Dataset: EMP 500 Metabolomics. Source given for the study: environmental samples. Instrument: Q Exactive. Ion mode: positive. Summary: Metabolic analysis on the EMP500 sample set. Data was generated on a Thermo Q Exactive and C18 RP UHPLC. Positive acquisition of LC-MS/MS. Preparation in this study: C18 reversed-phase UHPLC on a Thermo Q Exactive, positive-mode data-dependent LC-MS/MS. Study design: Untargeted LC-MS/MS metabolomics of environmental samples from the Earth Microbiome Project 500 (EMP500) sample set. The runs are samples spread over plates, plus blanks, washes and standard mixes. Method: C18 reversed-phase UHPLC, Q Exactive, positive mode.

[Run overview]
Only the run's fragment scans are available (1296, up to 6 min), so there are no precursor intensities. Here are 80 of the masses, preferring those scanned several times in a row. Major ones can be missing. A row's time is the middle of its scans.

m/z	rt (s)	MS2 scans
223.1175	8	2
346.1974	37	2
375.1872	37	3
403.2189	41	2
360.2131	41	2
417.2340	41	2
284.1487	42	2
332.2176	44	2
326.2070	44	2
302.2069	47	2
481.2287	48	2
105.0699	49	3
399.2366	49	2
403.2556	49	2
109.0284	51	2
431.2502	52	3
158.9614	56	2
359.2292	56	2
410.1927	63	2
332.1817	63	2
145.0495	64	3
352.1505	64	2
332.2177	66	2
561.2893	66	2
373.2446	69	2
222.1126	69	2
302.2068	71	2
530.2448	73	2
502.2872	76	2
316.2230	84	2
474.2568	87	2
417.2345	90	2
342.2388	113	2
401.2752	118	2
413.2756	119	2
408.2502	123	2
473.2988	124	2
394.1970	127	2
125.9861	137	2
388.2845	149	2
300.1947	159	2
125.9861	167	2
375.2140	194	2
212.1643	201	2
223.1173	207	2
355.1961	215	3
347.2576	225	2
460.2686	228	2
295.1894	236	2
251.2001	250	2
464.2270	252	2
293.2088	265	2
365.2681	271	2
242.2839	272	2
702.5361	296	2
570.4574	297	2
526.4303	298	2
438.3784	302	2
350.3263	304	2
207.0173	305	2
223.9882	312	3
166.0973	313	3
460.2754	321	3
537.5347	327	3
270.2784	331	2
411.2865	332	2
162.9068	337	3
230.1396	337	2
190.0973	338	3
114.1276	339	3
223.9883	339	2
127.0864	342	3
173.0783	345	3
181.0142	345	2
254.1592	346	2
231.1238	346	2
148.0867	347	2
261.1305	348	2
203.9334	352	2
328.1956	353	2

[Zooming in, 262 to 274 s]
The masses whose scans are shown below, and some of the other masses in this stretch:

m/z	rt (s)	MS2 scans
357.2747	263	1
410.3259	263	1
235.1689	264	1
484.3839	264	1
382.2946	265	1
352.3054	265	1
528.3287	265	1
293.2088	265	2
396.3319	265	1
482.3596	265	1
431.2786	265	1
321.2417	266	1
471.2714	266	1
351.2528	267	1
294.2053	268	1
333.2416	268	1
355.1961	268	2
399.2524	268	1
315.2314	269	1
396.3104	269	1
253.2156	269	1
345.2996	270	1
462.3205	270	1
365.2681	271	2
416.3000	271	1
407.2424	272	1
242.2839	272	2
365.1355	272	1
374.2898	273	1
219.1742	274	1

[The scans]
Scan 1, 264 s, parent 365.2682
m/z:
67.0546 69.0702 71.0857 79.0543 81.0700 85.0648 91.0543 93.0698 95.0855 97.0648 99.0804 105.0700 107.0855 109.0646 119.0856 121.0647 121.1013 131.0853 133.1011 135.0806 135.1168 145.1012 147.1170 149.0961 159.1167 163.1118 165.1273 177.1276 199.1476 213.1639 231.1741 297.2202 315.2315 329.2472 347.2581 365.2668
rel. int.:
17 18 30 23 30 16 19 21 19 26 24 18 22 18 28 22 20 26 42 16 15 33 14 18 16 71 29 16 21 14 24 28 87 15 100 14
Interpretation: Ion formula C22H37O4+; adduct and structure open.
Assigned peaks:
- 365.2668 C22H37O4+ precursor
- 347.2581 C22H35O3+ loss of H2O
- 329.2472 C22H33O2+ loss of 2 H2O
- 315.2315 C21H31O2+
- 297.2202 C21H29O+
- 231.1741 C16H23O+
- 199.1476 C15H19+
- 177.1276 C12H17O+
- 165.1273 C11H17O+
- 163.1118 C11H15O+
- 159.1167 C12H15+
- 149.0961 C10H13O+
- 147.1170 C11H15+
- 145.1012 C11H13+
- 135.1168 C10H15+
- 135.0806 C9H11O+
- 133.1011 C10H13+
- 131.0853 C10H11+
- 121.1013 C9H13+
- 121.0647 C8H9O+
- 119.0856 C9H11+
- 109.0646 C7H9O+
- 107.0855 C8H11+
- 105.0700 C8H9+
- 99.0804 C6H11O+
- 97.0648 C6H9O+
- 95.0855 C7H11+
- 93.0698 C7H9+
- 91.0543 C7H7+
- 85.0648 C5H9O+
- 81.0700 C6H9+
- 79.0543 C6H7+
- 71.0857 C5H11+
- 69.0702 C5H9+
- 67.0546 C5H7+

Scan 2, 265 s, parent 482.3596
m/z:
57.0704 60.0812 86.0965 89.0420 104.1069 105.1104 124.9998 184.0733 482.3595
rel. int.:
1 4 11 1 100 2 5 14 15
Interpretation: [M+H]+ of LPC O-16:0, C24H52NO6P; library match, given at the level the spectrum supports.
Assigned peaks:
- 482.3595 C24H53NO6P+ precursor
- 184.0733 C5H15NO4P+
- 124.9998 C2H6O4P+
- 104.1069 C5H14NO+
- 86.0965 C5H12N+
- 60.0812 C3H10N+
- 57.0704 C4H9+

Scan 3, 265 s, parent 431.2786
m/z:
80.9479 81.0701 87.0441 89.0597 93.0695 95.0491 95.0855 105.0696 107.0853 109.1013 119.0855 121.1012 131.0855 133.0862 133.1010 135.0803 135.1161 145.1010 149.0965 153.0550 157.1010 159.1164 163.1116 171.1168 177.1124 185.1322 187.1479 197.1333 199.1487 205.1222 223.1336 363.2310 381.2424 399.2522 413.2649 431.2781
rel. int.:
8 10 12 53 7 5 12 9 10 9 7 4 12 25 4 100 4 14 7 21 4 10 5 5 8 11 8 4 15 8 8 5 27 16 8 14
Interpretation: Ion C26H39O5+, likely [M+H]+ of C26H38O5; structure open.
Assigned peaks:
- 431.2781 C26H39O5+ precursor
- 399.2522 C25H35O4+ loss of CH4O
- 381.2424 C25H33O3+
- 363.2310 C25H31O2+
- 223.1336 C13H19O3+
- 205.1222 C13H17O2+
- 199.1487 C15H19+
- 197.1333 C15H17+
- 187.1479 C14H19+
- 185.1322 C14H17+
- 171.1168 C13H15+
- 163.1116 C11H15O+
- 159.1164 C12H15+
- 153.0550 C8H9O3+
- 149.0965 C10H13O+
- 145.1010 C11H13+
- 135.1161 C10H15+
- 135.0803 C9H11O+
- 133.1010 C10H13+
- 131.0855 C10H11+
- 121.1012 C9H13+
- 119.0855 C9H11+
- 109.1013 C8H13+
- 107.0853 C8H11+
- 105.0696 C8H9+
- 95.0855 C7H11+
- 95.0491 C6H7O+
- 93.0695 C7H9+
- 87.0441 C4H7O2+
- 81.0701 C6H9+
Structure candidates for C26H38O5 [M+H]+, most likely first:
- COC1=C(C)C(=O)OC1=CC(C)CCCC(C)=CCCC(C)(O)CCCc1ccoc1, p=0.21
- COC1OC2CC(C)(O)C(CCC(C)=CC=C3OC(=O)C=C3C)C3(C)CCCC1(C)C23 (in silico), p=0.05
- something else, p=0.74

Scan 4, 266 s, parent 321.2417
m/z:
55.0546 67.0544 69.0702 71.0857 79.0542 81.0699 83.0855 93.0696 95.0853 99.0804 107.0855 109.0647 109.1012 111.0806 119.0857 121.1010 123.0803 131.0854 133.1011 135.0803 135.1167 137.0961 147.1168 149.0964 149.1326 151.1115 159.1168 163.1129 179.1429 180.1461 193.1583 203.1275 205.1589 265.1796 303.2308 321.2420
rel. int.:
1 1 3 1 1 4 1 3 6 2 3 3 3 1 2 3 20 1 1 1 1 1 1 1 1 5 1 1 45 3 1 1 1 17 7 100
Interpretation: A weak lead: FA 20:4;O, C20H32O3, [M+H]+.
Assigned peaks:
- 321.2420 C20H33O3+ precursor
- 303.2308 C20H31O2+ loss of H2O
- 265.1796 C16H25O3+ loss of C4H8
- 179.1429 C12H19O+
- 151.1115 C10H15O+
- 123.0803 C8H11O+
- 121.1010 C9H13+
- 119.0857 C9H11+
- 109.1012 C8H13+
- 109.0647 C7H9O+
- 107.0855 C8H11+
- 99.0804 C6H11O+
- 95.0853 C7H11+
- 93.0696 C7H9+
- 81.0699 C6H9+
- 69.0702 C5H9+

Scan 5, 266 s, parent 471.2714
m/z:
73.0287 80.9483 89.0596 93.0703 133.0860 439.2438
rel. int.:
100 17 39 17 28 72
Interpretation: Tentative composition C26H40NaO6+.
Assigned peaks:
- 439.2438 C25H36NaO5+ loss of CH4O
- 93.0703 C7H9+
- 73.0287 C3H5O2+

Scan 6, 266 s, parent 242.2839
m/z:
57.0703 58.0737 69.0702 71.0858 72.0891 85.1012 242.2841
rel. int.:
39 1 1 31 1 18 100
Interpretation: Ion formula C16H36N+; adduct and structure open. Class: Organonitrogen compounds.
Assigned peaks:
- 242.2841 C16H36N+ precursor
- 85.1012 C6H13+
- 71.0858 C5H11+
- 57.0703 C4H9+

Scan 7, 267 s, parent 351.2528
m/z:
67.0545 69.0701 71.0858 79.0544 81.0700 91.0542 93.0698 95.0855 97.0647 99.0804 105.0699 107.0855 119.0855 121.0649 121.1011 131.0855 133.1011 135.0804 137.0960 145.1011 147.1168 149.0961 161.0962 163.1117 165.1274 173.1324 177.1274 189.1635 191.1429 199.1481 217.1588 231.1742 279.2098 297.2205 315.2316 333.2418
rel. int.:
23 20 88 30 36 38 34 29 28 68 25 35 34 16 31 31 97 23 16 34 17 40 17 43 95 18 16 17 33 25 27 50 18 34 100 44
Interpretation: Level 3: related to the [M+H]+ ion of Oxandrolone, CC12COC(=O)CC1CCC1C2CCC2(C)C1CCC2(C)O, with +C2H4O (+44.0262 Da). That gives C21H34O4 ([M+H]+). The link is tentative.
Assigned peaks:
- 333.2418 C21H33O3+ loss of H2O
- 315.2316 C21H31O2+ loss of 2 H2O
- 297.2205 C21H29O+ loss of 3 H2O
- 231.1742 C16H23O+
- 217.1588 C15H21O+
- 191.1429 C13H19O+
- 189.1635 C14H21+
- 177.1274 C12H17O+
- 173.1324 C13H17+
- 165.1274 C11H17O+
- 163.1117 C11H15O+
- 161.0962 C11H13O+
- 149.0961 C10H13O+
- 147.1168 C11H15+
- 145.1011 C11H13+
- 137.0960 C9H13O+
- 135.0804 C9H11O+
- 133.1011 C10H13+
- 131.0855 C10H11+
- 121.1011 C9H13+
- 121.0649 C8H9O+
- 119.0855 C9H11+
- 107.0855 C8H11+
- 105.0699 C8H9+
- 99.0804 C6H11O+
- 97.0647 C6H9O+
- 95.0855 C7H11+
- 93.0698 C7H9+
- 91.0542 C7H7+
- 81.0700 C6H9+
- 79.0544 C6H7+
- 69.0701 C5H9+
- 67.0545 C5H7+

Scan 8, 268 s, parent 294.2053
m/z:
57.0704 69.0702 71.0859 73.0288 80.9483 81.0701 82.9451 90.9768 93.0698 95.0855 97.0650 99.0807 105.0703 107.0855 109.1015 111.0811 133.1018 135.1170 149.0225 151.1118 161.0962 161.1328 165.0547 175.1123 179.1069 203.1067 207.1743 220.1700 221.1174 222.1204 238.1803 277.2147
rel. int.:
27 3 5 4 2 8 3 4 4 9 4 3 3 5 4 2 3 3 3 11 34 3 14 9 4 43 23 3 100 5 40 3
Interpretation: Ion formula C17H28NO3+; adduct and structure open. Class: Benzene and substituted derivatives.
Assigned peaks:
- 238.1803 C14H24NO2+ loss of C3H4O
- 221.1174 C13H17O3+ loss of C4H11N
- 207.1743 C14H23O+ loss of C3H5NO2
- 175.1123 C12H15O+
- 165.0547 C9H9O3+
- 161.0962 C11H13O+
- 151.1118 C10H15O+
- 109.1015 C8H13+
- 107.0855 C8H11+
- 95.0855 C7H11+
- 93.0698 C7H9+
- 81.0701 C6H9+
- 71.0859 C5H11+
- 57.0704 C4H9+

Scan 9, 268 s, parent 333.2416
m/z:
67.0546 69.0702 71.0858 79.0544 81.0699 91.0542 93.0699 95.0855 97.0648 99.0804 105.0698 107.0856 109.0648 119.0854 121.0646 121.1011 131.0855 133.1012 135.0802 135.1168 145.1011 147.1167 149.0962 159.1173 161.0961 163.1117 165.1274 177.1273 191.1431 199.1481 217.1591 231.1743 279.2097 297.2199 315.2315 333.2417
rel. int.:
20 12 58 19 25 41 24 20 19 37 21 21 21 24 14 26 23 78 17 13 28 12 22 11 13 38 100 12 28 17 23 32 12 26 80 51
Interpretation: Appears at about the same time as scan 7, and the two masses fit one molecule, C21H34O4, as [M+H]+ there and [M+H-H2O]+ here. The ion is then C21H33O3+.
Assigned peaks:
- 333.2417 C21H33O3+ precursor
- 315.2315 C21H31O2+ loss of H2O
- 279.2097 C21H27+ loss of 3 H2O
- 231.1743 C16H23O+
- 217.1591 C15H21O+
- 199.1481 C15H19+
- 191.1431 C13H19O+
- 177.1273 C12H17O+
- 165.1274 C11H17O+
- 163.1117 C11H15O+
- 161.0961 C11H13O+
- 159.1173 C12H15+
- 149.0962 C10H13O+
- 147.1167 C11H15+
- 145.1011 C11H13+
- 135.1168 C10H15+
- 135.0802 C9H11O+
- 133.1012 C10H13+
- 131.0855 C10H11+
- 121.1011 C9H13+
- 121.0646 C8H9O+
- 119.0854 C9H11+
- 109.0648 C7H9O+
- 107.0856 C8H11+
- 105.0698 C8H9+
- 99.0804 C6H11O+
- 97.0648 C6H9O+
- 95.0855 C7H11+
- 93.0699 C7H9+
- 91.0542 C7H7+
- 81.0699 C6H9+
- 79.0544 C6H7+
- 71.0858 C5H11+
- 69.0702 C5H9+
- 67.0546 C5H7+

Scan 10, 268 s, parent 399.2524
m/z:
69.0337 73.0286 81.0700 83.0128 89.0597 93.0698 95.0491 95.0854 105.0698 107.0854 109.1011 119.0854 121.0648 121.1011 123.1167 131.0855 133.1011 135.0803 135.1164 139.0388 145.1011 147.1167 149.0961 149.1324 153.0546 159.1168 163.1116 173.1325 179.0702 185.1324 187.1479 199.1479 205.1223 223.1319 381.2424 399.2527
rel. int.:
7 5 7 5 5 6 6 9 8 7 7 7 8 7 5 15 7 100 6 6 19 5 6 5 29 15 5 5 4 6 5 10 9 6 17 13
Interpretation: Ion formula C25H35O4+; adduct and structure open.
Assigned peaks:
- 399.2527 C25H35O4+ precursor
- 381.2424 C25H33O3+ loss of H2O
- 223.1319 C13H19O3+
- 205.1223 C13H17O2+
- 199.1479 C15H19+
- 187.1479 C14H19+
- 185.1324 C14H17+
- 179.0702 C10H11O3+
- 173.1325 C13H17+
- 163.1116 C11H15O+
- 159.1168 C12H15+
- 153.0546 C8H9O3+
- 149.1324 C11H17+
- 149.0961 C10H13O+
- 147.1167 C11H15+
- 145.1011 C11H13+
- 139.0388 C7H7O3+
- 135.1164 C10H15+
- 135.0803 C9H11O+
- 133.1011 C10H13+
- 131.0855 C10H11+
- 123.1167 C9H15+
- 121.1011 C9H13+
- 121.0648 C8H9O+
- 119.0854 C9H11+
- 109.1011 C8H13+
- 107.0854 C8H11+
- 105.0698 C8H9+
- 95.0854 C7H11+
- 95.0491 C6H7O+
- 93.0698 C7H9+
- 83.0128 C4H3O2+
- 81.0700 C6H9+
- 73.0286 C3H5O2+
- 69.0337 C4H5O+

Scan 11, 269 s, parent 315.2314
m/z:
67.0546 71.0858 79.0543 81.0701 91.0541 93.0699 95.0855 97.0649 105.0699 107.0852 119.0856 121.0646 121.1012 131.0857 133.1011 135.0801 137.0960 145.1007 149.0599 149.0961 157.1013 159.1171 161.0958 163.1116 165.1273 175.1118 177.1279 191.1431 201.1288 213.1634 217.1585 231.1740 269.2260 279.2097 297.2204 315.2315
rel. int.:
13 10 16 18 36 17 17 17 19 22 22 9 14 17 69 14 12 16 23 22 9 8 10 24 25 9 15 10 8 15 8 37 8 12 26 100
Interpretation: Comes out with scan 7, and the two masses fit one molecule, C21H34O4, as [M+H]+ there and [M+H-2H2O]+ here. The ion is then C21H31O2+.
Assigned peaks:
- 315.2315 C21H31O2+ precursor
- 297.2204 C21H29O+ loss of H2O
- 279.2097 C21H27+ loss of 2 H2O
- 269.2260 C20H29+ loss of CH2O2
- 231.1740 C16H23O+ loss of C5H8O
- 217.1585 C15H21O+ loss of C6H10O
- 213.1634 C16H21+
- 191.1431 C13H19O+
- 177.1279 C12H17O+
- 175.1118 C12H15O+
- 165.1273 C11H17O+
- 163.1116 C11H15O+
- 161.0958 C11H13O+
- 159.1171 C12H15+
- 157.1013 C12H13+
- 149.0961 C10H13O+
- 149.0599 C9H9O2+
- 145.1007 C11H13+
- 137.0960 C9H13O+
- 135.0801 C9H11O+
- 133.1011 C10H13+
- 131.0857 C10H11+
- 121.1012 C9H13+
- 121.0646 C8H9O+
- 119.0856 C9H11+
- 107.0852 C8H11+
- 105.0699 C8H9+
- 97.0649 C6H9O+
- 95.0855 C7H11+
- 93.0699 C7H9+
- 91.0541 C7H7+
- 81.0701 C6H9+
- 79.0543 C6H7+
- 71.0858 C5H11+
- 67.0546 C5H7+

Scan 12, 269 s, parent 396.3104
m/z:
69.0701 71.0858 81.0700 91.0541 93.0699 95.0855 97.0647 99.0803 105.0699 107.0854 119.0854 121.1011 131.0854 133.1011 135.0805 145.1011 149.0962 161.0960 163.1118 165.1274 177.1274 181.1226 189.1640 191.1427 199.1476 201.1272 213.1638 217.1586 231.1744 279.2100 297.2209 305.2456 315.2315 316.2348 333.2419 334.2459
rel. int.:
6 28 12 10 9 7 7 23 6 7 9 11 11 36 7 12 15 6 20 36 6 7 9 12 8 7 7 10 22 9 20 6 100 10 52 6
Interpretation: Ion C23H42NO4+, likely [M+NH4]+ of C23H38O4; structure open.
Assigned peaks:
- 333.2419 C21H33O3+
- 315.2315 C21H31O2+
- 297.2209 C21H29O+
- 279.2100 C21H27+
- 217.1586 C15H21O+
- 213.1638 C16H21+
- 201.1272 C14H17O+
- 199.1476 C15H19+
- 191.1427 C13H19O+
- 189.1640 C14H21+
- 181.1226 C11H17O2+
- 177.1274 C12H17O+
- 165.1274 C11H17O+
- 163.1118 C11H15O+
- 161.0960 C11H13O+
- 149.0962 C10H13O+
- 145.1011 C11H13+
- 135.0805 C9H11O+
- 133.1011 C10H13+
- 131.0854 C10H11+
- 121.1011 C9H13+
- 119.0854 C9H11+
- 107.0854 C8H11+
- 105.0699 C8H9+
- 99.0803 C6H11O+
- 97.0647 C6H9O+
- 95.0855 C7H11+
- 93.0699 C7H9+
- 91.0541 C7H7+
- 81.0700 C6H9+
- 71.0858 C5H11+
- 69.0701 C5H9+

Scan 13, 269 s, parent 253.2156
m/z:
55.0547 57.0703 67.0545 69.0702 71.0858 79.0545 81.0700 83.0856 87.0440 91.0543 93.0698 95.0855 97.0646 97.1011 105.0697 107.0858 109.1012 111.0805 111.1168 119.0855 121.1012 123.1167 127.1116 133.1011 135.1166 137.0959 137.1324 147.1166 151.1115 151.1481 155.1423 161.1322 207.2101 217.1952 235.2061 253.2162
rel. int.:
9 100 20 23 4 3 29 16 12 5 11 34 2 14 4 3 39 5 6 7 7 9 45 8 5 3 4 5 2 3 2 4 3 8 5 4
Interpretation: Ion formula C16H29O2+; adduct and structure open. Class: Fatty Acyls.
Assigned peaks:
- 253.2162 C16H29O2+ precursor
- 235.2061 C16H27O+ loss of H2O
- 217.1952 C16H25+ loss of 2 H2O
- 135.1166 C10H15+
- 133.1011 C10H13+
- 127.1116 C8H15O+
- 123.1167 C9H15+
- 121.1012 C9H13+
- 119.0855 C9H11+
- 111.1168 C8H15+
- 111.0805 C7H11O+
- 109.1012 C8H13+
- 97.1011 C7H13+
- 95.0855 C7H11+
- 93.0698 C7H9+
- 91.0543 C7H7+
- 87.0440 C4H7O2+
- 83.0856 C6H11+
- 81.0700 C6H9+
- 69.0702 C5H9+
- 67.0545 C5H7+
- 57.0703 C4H9+
- 55.0547 C4H7+

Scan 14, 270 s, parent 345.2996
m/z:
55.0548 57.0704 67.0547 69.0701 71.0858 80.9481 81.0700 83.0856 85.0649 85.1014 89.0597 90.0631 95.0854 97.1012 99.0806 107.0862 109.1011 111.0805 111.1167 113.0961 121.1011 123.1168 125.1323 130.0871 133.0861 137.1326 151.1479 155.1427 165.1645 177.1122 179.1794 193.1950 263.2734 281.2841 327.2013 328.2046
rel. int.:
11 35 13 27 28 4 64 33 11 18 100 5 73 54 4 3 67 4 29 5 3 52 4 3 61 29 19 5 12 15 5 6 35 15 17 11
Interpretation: Ion C20H41O4+, likely [M+H]+ of C20H40O4; structure open.
Assigned peaks:
- 281.2841 C19H37O+ loss of CH2O2 + H2O
- 263.2734 C19H35+
- 179.1794 C13H23+
- 165.1645 C12H21+
- 155.1427 C10H19O+
- 151.1479 C11H19+
- 137.1326 C10H17+
- 125.1323 C9H17+
- 123.1168 C9H15+
- 113.0961 C7H13O+
- 111.1167 C8H15+
- 109.1011 C8H13+
- 99.0806 C6H11O+
- 97.1012 C7H13+
- 95.0854 C7H11+
- 85.1014 C6H13+
- 85.0649 C5H9O+
- 83.0856 C6H11+
- 81.0700 C6H9+
- 71.0858 C5H11+
- 69.0701 C5H9+
- 67.0547 C5H7+
- 57.0704 C4H9+
- 55.0548 C4H7+
Structure candidates for C20H40O4 [M+H]+, most likely first:
- 3-[(Z)-2-methoxyhexadec-4-enoxy]propane-1,2-diol, CCCCCCCCCCCC=CCC(COCC(O)CO)OC, p=0.24
- something else, p=0.76

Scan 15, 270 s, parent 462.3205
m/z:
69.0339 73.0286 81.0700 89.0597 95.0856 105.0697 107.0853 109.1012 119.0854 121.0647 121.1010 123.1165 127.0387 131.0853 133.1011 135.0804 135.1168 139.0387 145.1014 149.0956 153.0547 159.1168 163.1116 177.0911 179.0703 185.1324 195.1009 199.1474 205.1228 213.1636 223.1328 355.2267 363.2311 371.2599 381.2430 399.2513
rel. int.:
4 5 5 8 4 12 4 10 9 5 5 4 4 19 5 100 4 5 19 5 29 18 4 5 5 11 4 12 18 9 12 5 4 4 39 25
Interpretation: Ion formula C27H44NO5+; adduct and structure open.
Assigned peaks:
- 381.2430 C25H33O3+
- 223.1328 C13H19O3+
- 213.1636 C16H21+
- 205.1228 C13H17O2+
- 199.1474 C15H19+
- 185.1324 C14H17+
- 179.0703 C10H11O3+
- 177.0911 C11H13O2+
- 163.1116 C11H15O+
- 159.1168 C12H15+
- 153.0547 C8H9O3+
- 149.0956 C10H13O+
- 145.1014 C11H13+
- 139.0387 C7H7O3+
- 135.1168 C10H15+
- 135.0804 C9H11O+
- 133.1011 C10H13+
- 131.0853 C10H11+
- 127.0387 C6H7O3+
- 121.1010 C9H13+
- 121.0647 C8H9O+
- 119.0854 C9H11+
- 109.1012 C8H13+
- 105.0697 C8H9+
- 95.0856 C7H11+
- 81.0700 C6H9+
- 73.0286 C3H5O2+
- 69.0339 C4H5O+

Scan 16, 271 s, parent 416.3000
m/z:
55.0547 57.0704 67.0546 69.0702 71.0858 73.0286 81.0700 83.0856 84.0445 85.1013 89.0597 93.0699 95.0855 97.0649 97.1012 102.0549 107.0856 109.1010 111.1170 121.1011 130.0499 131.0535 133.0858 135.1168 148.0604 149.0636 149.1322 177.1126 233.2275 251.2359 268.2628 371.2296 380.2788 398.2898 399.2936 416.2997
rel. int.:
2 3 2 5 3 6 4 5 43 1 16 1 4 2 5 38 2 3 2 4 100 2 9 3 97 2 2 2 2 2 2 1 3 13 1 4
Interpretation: Ion C22H42NO6+, likely [M+H]+ of C22H41NO6; structure open.
Assigned peaks:
- 416.2997 C22H42NO6+ precursor
- 398.2898 C22H40NO5+ loss of H2O
- 148.0604 C5H10NO4+
- 130.0499 C5H8NO3+
- 121.1011 C9H13+
- 102.0549 C4H8NO2+
- 97.1012 C7H13+
- 84.0445 C4H6NO+
- 83.0856 C6H11+
- 73.0286 C3H5O2+
- 69.0702 C5H9+
Structure candidates for C22H41NO6 [M+H]+, most likely first:
- CCCCCCCCCCCCCCC(O)CC(=O)NC(CCC(=O)O)C(=O)O (in silico), p=0.19
- something else, p=0.81

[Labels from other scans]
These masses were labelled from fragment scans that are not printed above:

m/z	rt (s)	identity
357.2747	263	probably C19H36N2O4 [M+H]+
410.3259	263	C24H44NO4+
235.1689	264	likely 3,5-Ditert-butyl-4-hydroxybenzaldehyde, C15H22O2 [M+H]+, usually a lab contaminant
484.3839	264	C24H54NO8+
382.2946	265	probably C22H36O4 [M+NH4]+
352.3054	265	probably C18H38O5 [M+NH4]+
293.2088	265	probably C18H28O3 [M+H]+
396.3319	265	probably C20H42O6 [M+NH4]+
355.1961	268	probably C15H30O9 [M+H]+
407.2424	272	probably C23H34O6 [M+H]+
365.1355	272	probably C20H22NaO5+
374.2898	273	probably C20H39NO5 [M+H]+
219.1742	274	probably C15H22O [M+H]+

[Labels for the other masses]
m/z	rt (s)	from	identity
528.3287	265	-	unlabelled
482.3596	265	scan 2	putatively LPC O-16:0, C24H52NO6P [M+H]+
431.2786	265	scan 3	probably C26H38O5 [M+H]+
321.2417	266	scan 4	tentatively FA 20:4;O, C20H32O3 [M+H]+
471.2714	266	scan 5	tentatively C26H40NaO6+
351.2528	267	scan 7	probably C21H34O4 [M+H]+
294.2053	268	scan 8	C17H28NO3+
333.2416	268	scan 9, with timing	probably [M+H-H2O]+ of the molecule that gives 351.2528 (C21H34O4)
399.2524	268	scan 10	C25H35O4+
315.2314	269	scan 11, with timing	probably [M+H-2H2O]+ of the molecule that gives 351.2528 (C21H34O4)
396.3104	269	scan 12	probably C23H38O4 [M+NH4]+
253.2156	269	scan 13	C16H29O2+
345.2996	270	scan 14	probably C20H40O4 [M+H]+
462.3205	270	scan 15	C27H44NO5+
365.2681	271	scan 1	C22H37O4+
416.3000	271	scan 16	probably C22H41NO6 [M+H]+
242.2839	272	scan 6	C16H36N+

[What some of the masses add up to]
- At 267 s, 3 masses probably come from one molecule, C21H34O4: 351.2528 [M+H]+, 333.2416 [M+H-H2O]+ and 315.2314 [M+H-2H2O]+.